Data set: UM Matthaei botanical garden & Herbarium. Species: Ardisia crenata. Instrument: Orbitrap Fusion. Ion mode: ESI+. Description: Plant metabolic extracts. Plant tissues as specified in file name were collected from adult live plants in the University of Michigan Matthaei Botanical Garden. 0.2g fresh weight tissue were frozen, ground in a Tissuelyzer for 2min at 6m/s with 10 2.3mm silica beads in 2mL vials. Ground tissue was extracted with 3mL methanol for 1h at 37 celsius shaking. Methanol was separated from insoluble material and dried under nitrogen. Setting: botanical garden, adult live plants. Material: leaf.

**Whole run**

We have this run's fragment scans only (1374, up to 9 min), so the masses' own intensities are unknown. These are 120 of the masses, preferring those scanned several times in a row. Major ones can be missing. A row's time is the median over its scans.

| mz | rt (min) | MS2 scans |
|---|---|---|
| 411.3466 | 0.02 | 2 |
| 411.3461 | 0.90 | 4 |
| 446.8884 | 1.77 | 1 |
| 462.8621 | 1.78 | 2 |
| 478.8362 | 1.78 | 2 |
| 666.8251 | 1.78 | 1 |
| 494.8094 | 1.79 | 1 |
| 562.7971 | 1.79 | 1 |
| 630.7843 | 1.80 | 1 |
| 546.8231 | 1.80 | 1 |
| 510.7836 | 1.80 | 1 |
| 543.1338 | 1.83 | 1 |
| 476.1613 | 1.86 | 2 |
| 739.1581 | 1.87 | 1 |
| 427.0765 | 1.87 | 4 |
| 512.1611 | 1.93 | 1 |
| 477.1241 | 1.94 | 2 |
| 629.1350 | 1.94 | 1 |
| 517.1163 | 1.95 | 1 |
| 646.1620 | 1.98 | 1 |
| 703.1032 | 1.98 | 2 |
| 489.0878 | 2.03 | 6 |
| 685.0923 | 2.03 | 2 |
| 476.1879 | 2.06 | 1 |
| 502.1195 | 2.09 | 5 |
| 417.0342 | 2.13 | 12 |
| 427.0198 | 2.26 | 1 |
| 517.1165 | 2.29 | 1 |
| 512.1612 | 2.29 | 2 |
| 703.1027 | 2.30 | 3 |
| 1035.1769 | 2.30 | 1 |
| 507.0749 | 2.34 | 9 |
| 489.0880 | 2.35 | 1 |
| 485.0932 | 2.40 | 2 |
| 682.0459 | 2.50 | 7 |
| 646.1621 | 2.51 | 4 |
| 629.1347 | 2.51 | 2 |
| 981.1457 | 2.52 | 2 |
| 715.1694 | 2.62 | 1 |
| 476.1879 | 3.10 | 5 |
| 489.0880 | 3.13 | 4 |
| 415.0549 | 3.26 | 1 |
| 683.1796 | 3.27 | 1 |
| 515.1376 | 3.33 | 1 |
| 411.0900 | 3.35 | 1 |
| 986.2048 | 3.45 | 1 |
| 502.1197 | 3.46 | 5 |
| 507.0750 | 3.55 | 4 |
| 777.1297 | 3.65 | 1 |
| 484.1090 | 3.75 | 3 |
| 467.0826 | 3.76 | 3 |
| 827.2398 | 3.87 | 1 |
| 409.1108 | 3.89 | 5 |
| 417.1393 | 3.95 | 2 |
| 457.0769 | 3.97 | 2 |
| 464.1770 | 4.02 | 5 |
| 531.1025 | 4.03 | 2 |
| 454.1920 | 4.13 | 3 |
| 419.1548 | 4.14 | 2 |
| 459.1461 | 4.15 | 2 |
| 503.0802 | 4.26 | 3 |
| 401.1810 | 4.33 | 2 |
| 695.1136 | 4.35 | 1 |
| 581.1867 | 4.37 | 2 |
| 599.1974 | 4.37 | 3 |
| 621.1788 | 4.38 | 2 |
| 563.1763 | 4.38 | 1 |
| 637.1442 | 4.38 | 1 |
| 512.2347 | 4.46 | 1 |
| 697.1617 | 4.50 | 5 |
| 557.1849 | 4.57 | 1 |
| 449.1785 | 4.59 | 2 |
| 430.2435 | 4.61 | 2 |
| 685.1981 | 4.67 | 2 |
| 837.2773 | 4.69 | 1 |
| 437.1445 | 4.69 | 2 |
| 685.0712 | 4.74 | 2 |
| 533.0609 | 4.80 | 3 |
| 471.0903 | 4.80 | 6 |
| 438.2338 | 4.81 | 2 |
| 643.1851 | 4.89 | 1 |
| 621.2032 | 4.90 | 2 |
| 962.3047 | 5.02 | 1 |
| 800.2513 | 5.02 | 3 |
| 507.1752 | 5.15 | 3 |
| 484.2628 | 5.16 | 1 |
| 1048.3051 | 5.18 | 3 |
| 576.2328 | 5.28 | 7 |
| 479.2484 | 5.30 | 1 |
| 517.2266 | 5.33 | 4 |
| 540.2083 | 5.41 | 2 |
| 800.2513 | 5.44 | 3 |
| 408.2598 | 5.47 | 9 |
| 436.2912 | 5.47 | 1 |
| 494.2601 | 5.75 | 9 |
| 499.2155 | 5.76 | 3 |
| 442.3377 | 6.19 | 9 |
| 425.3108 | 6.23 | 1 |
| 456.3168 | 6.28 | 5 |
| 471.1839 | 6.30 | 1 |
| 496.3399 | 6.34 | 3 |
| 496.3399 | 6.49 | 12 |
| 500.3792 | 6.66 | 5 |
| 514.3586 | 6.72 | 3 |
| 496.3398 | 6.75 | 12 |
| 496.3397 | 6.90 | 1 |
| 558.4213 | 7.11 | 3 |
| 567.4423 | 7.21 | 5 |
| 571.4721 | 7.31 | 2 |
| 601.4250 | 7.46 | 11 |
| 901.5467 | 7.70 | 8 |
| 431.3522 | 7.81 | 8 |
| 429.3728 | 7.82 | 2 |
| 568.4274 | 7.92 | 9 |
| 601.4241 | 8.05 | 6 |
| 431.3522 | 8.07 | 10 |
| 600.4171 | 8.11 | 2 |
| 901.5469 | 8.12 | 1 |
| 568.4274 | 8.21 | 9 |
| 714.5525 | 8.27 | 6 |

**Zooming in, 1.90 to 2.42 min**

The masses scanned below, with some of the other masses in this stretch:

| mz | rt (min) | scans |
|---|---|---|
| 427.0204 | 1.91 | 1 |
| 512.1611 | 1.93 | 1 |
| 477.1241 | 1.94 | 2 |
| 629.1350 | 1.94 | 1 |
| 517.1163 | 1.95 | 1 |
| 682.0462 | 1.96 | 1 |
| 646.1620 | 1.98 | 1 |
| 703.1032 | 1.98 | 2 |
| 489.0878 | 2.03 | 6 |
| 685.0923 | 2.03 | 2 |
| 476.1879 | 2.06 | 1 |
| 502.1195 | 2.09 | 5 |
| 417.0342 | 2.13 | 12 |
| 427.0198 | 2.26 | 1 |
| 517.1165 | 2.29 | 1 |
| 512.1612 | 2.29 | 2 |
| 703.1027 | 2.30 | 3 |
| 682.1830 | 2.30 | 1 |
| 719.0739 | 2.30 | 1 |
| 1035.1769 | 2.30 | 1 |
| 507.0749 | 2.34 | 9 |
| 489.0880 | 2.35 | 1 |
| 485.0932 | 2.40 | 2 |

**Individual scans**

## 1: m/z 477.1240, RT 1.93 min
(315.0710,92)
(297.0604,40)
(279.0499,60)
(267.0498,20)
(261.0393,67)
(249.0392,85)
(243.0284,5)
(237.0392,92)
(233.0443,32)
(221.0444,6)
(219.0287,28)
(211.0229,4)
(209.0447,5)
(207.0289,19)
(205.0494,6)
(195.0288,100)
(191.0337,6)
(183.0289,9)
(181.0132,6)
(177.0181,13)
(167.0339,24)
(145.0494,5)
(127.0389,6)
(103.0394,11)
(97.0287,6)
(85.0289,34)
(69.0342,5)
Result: Ion formula C19H25O14+; adduct and structure open. Estimated probability 0.96.
Peak formulas, by exact mass: 315.0710 C13H15O9+ loss of C6H10O5; 297.0604 C13H13O8+ loss of C6H12O6; 279.0499 C13H11O7+ loss of C6H14O7; 267.0498 C12H11O7+; 261.0393 C13H9O6+; 249.0392 C12H9O6+; 243.0284 C13H7O5+; 237.0392 C11H9O6+; 233.0443 C12H9O5+; 221.0444 C11H9O5+; 219.0287 C11H7O5+; 211.0229 C9H7O6+; 209.0447 C10H9O5+; 207.0289 C10H7O5+; 205.0494 C11H9O4+; 195.0288 C9H7O5+; 191.0337 C10H7O4+; 183.0289 C8H7O5+; 181.0132 C8H5O5+; 177.0181 C9H5O4+; 167.0339 C8H7O4+; 145.0494 C6H9O4+; 127.0389 C6H7O3+; 103.0394 C4H7O3+; 97.0287 C5H5O2+; 85.0289 C4H5O2+; 69.0342 C4H5O+

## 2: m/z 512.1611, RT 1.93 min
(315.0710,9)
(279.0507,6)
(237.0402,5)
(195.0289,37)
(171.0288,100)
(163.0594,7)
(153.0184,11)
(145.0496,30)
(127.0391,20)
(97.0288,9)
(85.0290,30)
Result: Ion formula C19H30NO15+; adduct and structure open. Estimated probability 1.00.
Peak formulas, by exact mass: 315.0710 C13H15O9+ loss of C6H15NO6; 279.0507 C13H11O7+; 237.0402 C11H9O6+; 195.0289 C9H7O5+; 171.0288 C7H7O5+; 163.0594 C6H11O5+; 153.0184 C7H5O4+; 145.0496 C6H9O4+; 127.0391 C6H7O3+; 97.0288 C5H5O2+; 85.0290 C4H5O2+

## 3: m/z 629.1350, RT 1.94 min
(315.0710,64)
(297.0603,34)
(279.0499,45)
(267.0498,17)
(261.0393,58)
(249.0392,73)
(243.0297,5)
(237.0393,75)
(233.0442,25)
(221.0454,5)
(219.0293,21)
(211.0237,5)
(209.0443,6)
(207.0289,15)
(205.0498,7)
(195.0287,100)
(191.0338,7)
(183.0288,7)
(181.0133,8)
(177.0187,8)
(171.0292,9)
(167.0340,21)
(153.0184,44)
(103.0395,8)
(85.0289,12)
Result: Ion formula C26H29O18+; adduct and structure open. Estimated probability 0.99.
Peak formulas, by exact mass: 315.0710 C13H15O9+; 297.0603 C13H13O8+; 279.0499 C13H11O7+; 267.0498 C12H11O7+; 261.0393 C13H9O6+; 249.0392 C12H9O6+; 243.0297 C13H7O5+; 237.0393 C11H9O6+; 233.0442 C12H9O5+; 221.0454 C11H9O5+; 219.0293 C11H7O5+; 211.0237 C9H7O6+; 209.0443 C10H9O5+; 207.0289 C10H7O5+; 205.0498 C11H9O4+; 195.0287 C9H7O5+; 191.0338 C10H7O4+; 183.0288 C8H7O5+; 181.0133 C8H5O5+; 177.0187 C9H5O4+; 171.0292 C7H7O5+; 167.0340 C8H7O4+; 153.0184 C7H5O4+; 103.0395 C4H7O3+; 85.0289 C4H5O2+

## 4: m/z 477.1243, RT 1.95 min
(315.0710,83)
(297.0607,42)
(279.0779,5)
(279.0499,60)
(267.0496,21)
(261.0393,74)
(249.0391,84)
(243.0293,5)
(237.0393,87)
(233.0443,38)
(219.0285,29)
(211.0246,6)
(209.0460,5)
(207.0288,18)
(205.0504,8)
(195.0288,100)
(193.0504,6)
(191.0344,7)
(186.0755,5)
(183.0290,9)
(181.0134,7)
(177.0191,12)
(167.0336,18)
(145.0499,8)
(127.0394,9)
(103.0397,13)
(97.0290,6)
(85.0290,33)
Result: Ion formula C19H25O14+; adduct and structure open. Estimated probability 0.96.
Peak formulas, by exact mass: 315.0710 C13H15O9+ loss of C6H10O5; 297.0607 C13H13O8+ loss of C6H12O6; 279.0499 C13H11O7+ loss of C6H14O7; 267.0496 C12H11O7+; 261.0393 C13H9O6+; 249.0391 C12H9O6+; 243.0293 C13H7O5+; 237.0393 C11H9O6+; 233.0443 C12H9O5+; 219.0285 C11H7O5+; 211.0246 C9H7O6+; 207.0288 C10H7O5+; 205.0504 C11H9O4+; 195.0288 C9H7O5+; 193.0504 C10H9O4+; 191.0344 C10H7O4+; 183.0290 C8H7O5+; 181.0134 C8H5O5+; 177.0191 C9H5O4+; 167.0336 C8H7O4+; 145.0499 C6H9O4+; 127.0394 C6H7O3+; 103.0397 C4H7O3+; 97.0290 C5H5O2+; 85.0290 C4H5O2+

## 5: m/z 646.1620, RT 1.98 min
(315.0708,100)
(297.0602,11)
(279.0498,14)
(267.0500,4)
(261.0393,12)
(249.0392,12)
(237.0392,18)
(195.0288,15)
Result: Ion formula C26H32NO18+; adduct and structure open. Estimated probability 0.98.
Peak formulas, by exact mass: 315.0708 C13H15O9+; 297.0602 C13H13O8+; 279.0498 C13H11O7+; 267.0500 C12H11O7+; 261.0393 C13H9O6+; 249.0392 C12H9O6+; 237.0392 C11H9O6+; 195.0288 C9H7O5+

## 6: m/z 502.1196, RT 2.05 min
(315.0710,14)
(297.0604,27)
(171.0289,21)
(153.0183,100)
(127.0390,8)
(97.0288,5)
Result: Neutral formula C20H20O14 ([M+NH4]+); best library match [3,4,5-trihydroxy-6-(3,4,5-trihydroxybenzoyl)oxyoxan-2-yl]methyl 3,4,5-trihydroxybenzoate, SMILES c1(O)cc(C(=O)OCC2OC(OC(=O)c3cc(O)c(O)c(O)c3)C(O)C(O)C2O)cc(O)c1O. Isomers are not excluded.
Peak formulas, by exact mass: 315.0710 C13H15O9+ loss of C7H9NO5; 297.0604 C13H13O8+; 171.0289 C7H7O5+; 153.0183 C7H5O4+; 127.0390 C6H7O3+; 97.0288 C5H5O2+

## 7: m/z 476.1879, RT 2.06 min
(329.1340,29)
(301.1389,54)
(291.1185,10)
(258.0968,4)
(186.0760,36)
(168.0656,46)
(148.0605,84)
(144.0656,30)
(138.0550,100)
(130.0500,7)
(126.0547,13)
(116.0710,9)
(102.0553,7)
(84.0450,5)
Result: [M+H]+, C19H29N3O11, CC(=O)NC1C2OCC(O2)C(O)C1OC(C)C(=O)NC(C)C(=O)NC(CCC(=O)O)C(=O)O, (anNAM)-Ae [level 2]. Compound class: Organic acids and derivatives / Carboxylic acids and derivatives.
Peak formulas, by exact mass: 329.1340 C14H21N2O7+ from *C(=O)C(C)NC(=O)C(C)OC1C(O)C2COC(O2)C1NC(C)=O; 301.1389 C13H21N2O6+ from *C(C)NC(=O)C(C)OC1C(O)C2COC(O2)C1NC(C)=O; 258.0968 C11H16NO6+ from *C(=O)C(C)OC1C(O)C2COC(O2)C1NC(C)=O; 186.0760 C8H12NO4+ from *C1C(O)C2COC(O2)C1NC(C)=O; 168.0656 C8H10NO3+; 148.0605 C5H10NO4+ from *NC(CCC(=O)O)C(=O)O; 144.0656 C6H10NO3+; 138.0550 C7H8NO2+; 130.0500 C5H8NO3+; 126.0547 C6H8NO2+; 116.0710 C5H10NO2+; 102.0553 C4H8NO2+

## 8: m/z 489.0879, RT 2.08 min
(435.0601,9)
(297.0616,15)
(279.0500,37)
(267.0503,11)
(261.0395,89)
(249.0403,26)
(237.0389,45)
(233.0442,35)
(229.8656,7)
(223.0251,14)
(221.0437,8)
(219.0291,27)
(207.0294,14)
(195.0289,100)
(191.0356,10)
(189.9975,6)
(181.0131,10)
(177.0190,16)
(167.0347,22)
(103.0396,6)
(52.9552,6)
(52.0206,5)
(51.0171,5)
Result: Tentative composition C19H21O15+. Estimated probability 0.85.
Peak formulas, by exact mass: 297.0616 C13H13O8+ loss of C6H8O7; 279.0500 C13H11O7+; 267.0503 C12H11O7+; 261.0395 C13H9O6+; 249.0403 C12H9O6+; 237.0389 C11H9O6+; 233.0442 C12H9O5+; 223.0251 C10H7O6+; 221.0437 C11H9O5+; 219.0291 C11H7O5+; 207.0294 C10H7O5+; 195.0289 C9H7O5+; 181.0131 C8H5O5+; 177.0190 C9H5O4+; 167.0347 C8H7O4+; 103.0396 C4H7O3+

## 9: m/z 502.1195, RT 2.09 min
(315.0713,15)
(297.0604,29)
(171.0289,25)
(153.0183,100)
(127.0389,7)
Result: Putatively [3,4,5-trihydroxy-6-(3,4,5-trihydroxybenzoyl)oxyoxan-2-yl]methyl 3,4,5-trihydroxybenzoate (C20H20O14, [M+NH4]+): O=C(OCC1OC(OC(=O)c2cc(O)c(O)c(O)c2)C(O)C(O)C1O)c1cc(O)c(O)c(O)c1 Stereochemistry is not determined. Belongs to Phenylpropanoids and polyketides > Tannins.
Peak formulas, by exact mass: 315.0713 C13H15O9+ loss of C7H9NO5; 297.0604 C13H13O8+; 171.0289 C7H7O5+; 153.0183 C7H5O4+; 127.0389 C6H7O3+

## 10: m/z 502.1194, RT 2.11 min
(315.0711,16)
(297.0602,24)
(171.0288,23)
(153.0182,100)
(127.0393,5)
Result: [M+NH4]+ of [3,4,5-trihydroxy-6-(3,4,5-trihydroxybenzoyl)oxyoxan-2-yl]methyl 3,4,5-trihydroxybenzoate (C20H20O14); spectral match. O=C(OCC1OC(OC(=O)c2cc(O)c(O)c(O)c2)C(O)C(O)C1O)c1cc(O)c(O)c(O)c1 Stereochemistry is not determined. Belongs to Tannins.
Peak formulas, by exact mass: 315.0711 C13H15O9+ loss of C7H9NO5; 297.0602 C13H13O8+; 171.0288 C7H7O5+; 153.0182 C7H5O4+; 127.0393 C6H7O3+

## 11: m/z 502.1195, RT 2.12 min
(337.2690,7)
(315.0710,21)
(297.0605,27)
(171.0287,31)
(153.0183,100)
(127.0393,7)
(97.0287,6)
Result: [3,4,5-trihydroxy-6-(3,4,5-trihydroxybenzoyl)oxyoxan-2-yl]methyl 3,4,5-trihydroxybenzoate, C20H20O14, [M+NH4]+, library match (level 2). SMILES O=C(OCC1OC(OC(=O)c2cc(O)c(O)c(O)c2)C(O)C(O)C1O)c1cc(O)c(O)c(O)c1 Regioisomers cannot be ruled out by MS2.
Peak formulas, by exact mass: 315.0710 C13H15O9+ loss of C7H9NO5; 297.0605 C13H13O8+; 171.0287 C7H7O5+; 153.0183 C7H5O4+; 127.0393 C6H7O3+; 97.0287 C5H5O2+

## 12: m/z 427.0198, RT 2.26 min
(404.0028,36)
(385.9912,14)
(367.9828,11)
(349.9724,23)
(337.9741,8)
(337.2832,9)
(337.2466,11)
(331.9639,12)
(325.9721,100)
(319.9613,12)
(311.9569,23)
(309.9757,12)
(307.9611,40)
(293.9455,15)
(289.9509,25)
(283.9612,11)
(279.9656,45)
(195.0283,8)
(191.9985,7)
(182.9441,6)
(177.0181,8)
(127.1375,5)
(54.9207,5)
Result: Likely inorganic or metal-containing ion. Estimated probability 0.65.

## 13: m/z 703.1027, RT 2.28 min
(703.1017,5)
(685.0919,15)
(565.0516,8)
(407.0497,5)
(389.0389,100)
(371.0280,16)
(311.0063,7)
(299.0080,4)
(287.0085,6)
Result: Ion C24H29ClFN2O19+; neutral C24H28ClFN2O19, RDBE 11; structure open.
Peak formulas, by exact mass: 703.1017 C24H29ClFN2O19+ precursor; 685.0919 C24H27ClFN2O18+ loss of H2O

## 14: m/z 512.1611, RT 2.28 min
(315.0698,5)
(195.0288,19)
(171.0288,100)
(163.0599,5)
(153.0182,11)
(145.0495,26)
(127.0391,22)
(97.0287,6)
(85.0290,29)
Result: Likely formula C19H26O15 ([M+NH4]+, ion C19H30NO15+). Estimated probability 0.99.
Peak formulas, by exact mass: 315.0698 C13H15O9+ loss of C6H15NO6; 195.0288 C9H7O5+; 171.0288 C7H7O5+; 163.0599 C6H11O5+; 153.0182 C7H5O4+; 145.0495 C6H9O4+; 127.0391 C6H7O3+; 97.0287 C5H5O2+; 85.0290 C4H5O2+

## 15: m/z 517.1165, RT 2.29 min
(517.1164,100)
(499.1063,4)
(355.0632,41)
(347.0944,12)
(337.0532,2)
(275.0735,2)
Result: Elutes with scan 14, and the two masses fit one molecule, C19H26O15, as [M+NH4]+ there and [M+Na]+ here. The ion is then C19H26NaO15+.
Peak formulas, by exact mass: 517.1164 C19H26NaO15+ precursor; 499.1063 C19H24NaO14+ loss of H2O; 355.0632 C13H16NaO10+ loss of C6H10O5; 347.0944 C12H20NaO10+ loss of C7H6O5; 337.0532 C13H14NaO9+ loss of C6H12O6; 275.0735 C9H16NaO8+
Possible structures for C19H26O15 [M+Na]+ (probability): 1a(2)-O-Galloylsucrose, O=C(OCC1(OC2OC(CO)C(O)C(O)C2O)OC(CO)C(O)C1O)c1cc(O)c(O)c(O)c1 5%; O=C(OC1C(CO)OC(CO)(OC2OC(CO)C(O)C(O)C2O)C1O)c1cc(O)c(O)c(O)c1 5%; 2-O-Galloylsucrose, O=C(OC1C(OC2(CO)OC(CO)C(O)C2O)OC(CO)C(O)C1O)c1cc(O)c(O)c(O)c1 3%; something else 87%

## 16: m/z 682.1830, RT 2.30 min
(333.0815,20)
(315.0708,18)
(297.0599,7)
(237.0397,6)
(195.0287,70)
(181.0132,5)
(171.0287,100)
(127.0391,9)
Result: Tentative composition C26H36NO20+. Estimated probability 0.50.
Peak formulas, by exact mass: 333.0815 C13H17O10+; 315.0708 C13H15O9+; 297.0599 C13H13O8+; 237.0397 C11H9O6+; 195.0287 C9H7O5+; 181.0132 C8H5O5+; 171.0287 C7H7O5+; 127.0391 C6H7O3+

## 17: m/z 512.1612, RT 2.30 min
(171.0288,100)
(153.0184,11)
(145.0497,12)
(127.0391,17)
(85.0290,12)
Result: Likely formula C19H26O15 ([M+NH4]+, ion C19H30NO15+). Estimated probability 0.97.
Peak formulas, by exact mass: 171.0288 C7H7O5+; 153.0184 C7H5O4+; 145.0497 C6H9O4+; 127.0391 C6H7O3+; 85.0290 C4H5O2+

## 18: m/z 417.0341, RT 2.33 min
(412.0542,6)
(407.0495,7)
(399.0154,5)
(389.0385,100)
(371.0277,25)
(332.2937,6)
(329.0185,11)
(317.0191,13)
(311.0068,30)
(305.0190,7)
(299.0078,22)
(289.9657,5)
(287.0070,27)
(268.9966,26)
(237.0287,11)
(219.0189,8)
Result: Likely metal adduct ion. Estimated probability 0.59.

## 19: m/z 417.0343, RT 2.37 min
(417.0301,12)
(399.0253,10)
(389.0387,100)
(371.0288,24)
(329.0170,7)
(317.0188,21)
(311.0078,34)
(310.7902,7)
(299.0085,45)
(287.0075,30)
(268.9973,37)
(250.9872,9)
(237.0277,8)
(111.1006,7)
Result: Likely metal adduct ion. Estimated probability 0.59.

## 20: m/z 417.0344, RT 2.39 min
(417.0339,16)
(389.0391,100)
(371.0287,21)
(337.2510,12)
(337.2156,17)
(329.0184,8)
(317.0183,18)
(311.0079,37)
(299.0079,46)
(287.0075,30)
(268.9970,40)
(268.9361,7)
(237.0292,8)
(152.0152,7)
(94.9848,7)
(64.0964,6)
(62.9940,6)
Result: Likely metal adduct ion. Estimated probability 0.59.

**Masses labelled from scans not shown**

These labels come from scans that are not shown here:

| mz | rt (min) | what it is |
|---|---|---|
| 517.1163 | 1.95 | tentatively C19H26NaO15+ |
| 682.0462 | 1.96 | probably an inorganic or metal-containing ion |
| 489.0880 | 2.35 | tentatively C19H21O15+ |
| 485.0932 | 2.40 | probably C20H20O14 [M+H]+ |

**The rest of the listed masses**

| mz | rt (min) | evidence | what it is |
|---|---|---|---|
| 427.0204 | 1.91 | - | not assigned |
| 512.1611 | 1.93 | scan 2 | C19H30NO15+ |
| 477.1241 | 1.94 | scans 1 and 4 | C19H25O14+ |
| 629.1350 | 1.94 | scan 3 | C26H29O18+ |
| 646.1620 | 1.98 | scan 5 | C26H32NO18+ |
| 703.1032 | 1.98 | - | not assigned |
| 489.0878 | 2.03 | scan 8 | tentatively C19H21O15+ |
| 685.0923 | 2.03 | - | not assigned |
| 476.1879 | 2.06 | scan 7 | putatively (anNAM)-Ae, C19H29N3O11 [M+H]+ |
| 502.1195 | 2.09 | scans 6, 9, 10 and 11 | putatively [3,4,5-trihydroxy-6-(3,4,5-trihydroxybenzoyl)oxyoxan-2-yl]methyl 3,4,5-trihydroxybenzoate or an isomer, C20H20O14 [M+NH4]+ |
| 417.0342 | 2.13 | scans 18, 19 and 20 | probably a metal adduct ion |
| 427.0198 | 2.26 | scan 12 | probably an inorganic or metal-containing ion |
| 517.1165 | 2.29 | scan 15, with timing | probably [M+Na]+ of the molecule that gives 512.1612 (C19H26O15) |
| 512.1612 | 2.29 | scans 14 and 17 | probably C19H26O15 [M+NH4]+ |
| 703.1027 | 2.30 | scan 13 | C24H29ClFN2O19+ |
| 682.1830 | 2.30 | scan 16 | tentatively C26H36NO20+ |
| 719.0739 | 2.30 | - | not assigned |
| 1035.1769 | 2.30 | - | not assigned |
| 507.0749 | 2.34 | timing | probably [M+Na]+ of the molecule that gives 485.0932 (C20H20O14) |

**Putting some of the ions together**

- At 2.29 min, 2 masses probably come from one molecule, C19H26O15: 512.1612 [M+NH4]+ and 517.1165 [M+Na]+.
- At 2.40 min, 2 masses probably come from one molecule, C20H20O14: 485.0932 [M+H]+ and 507.0749 [M+Na]+.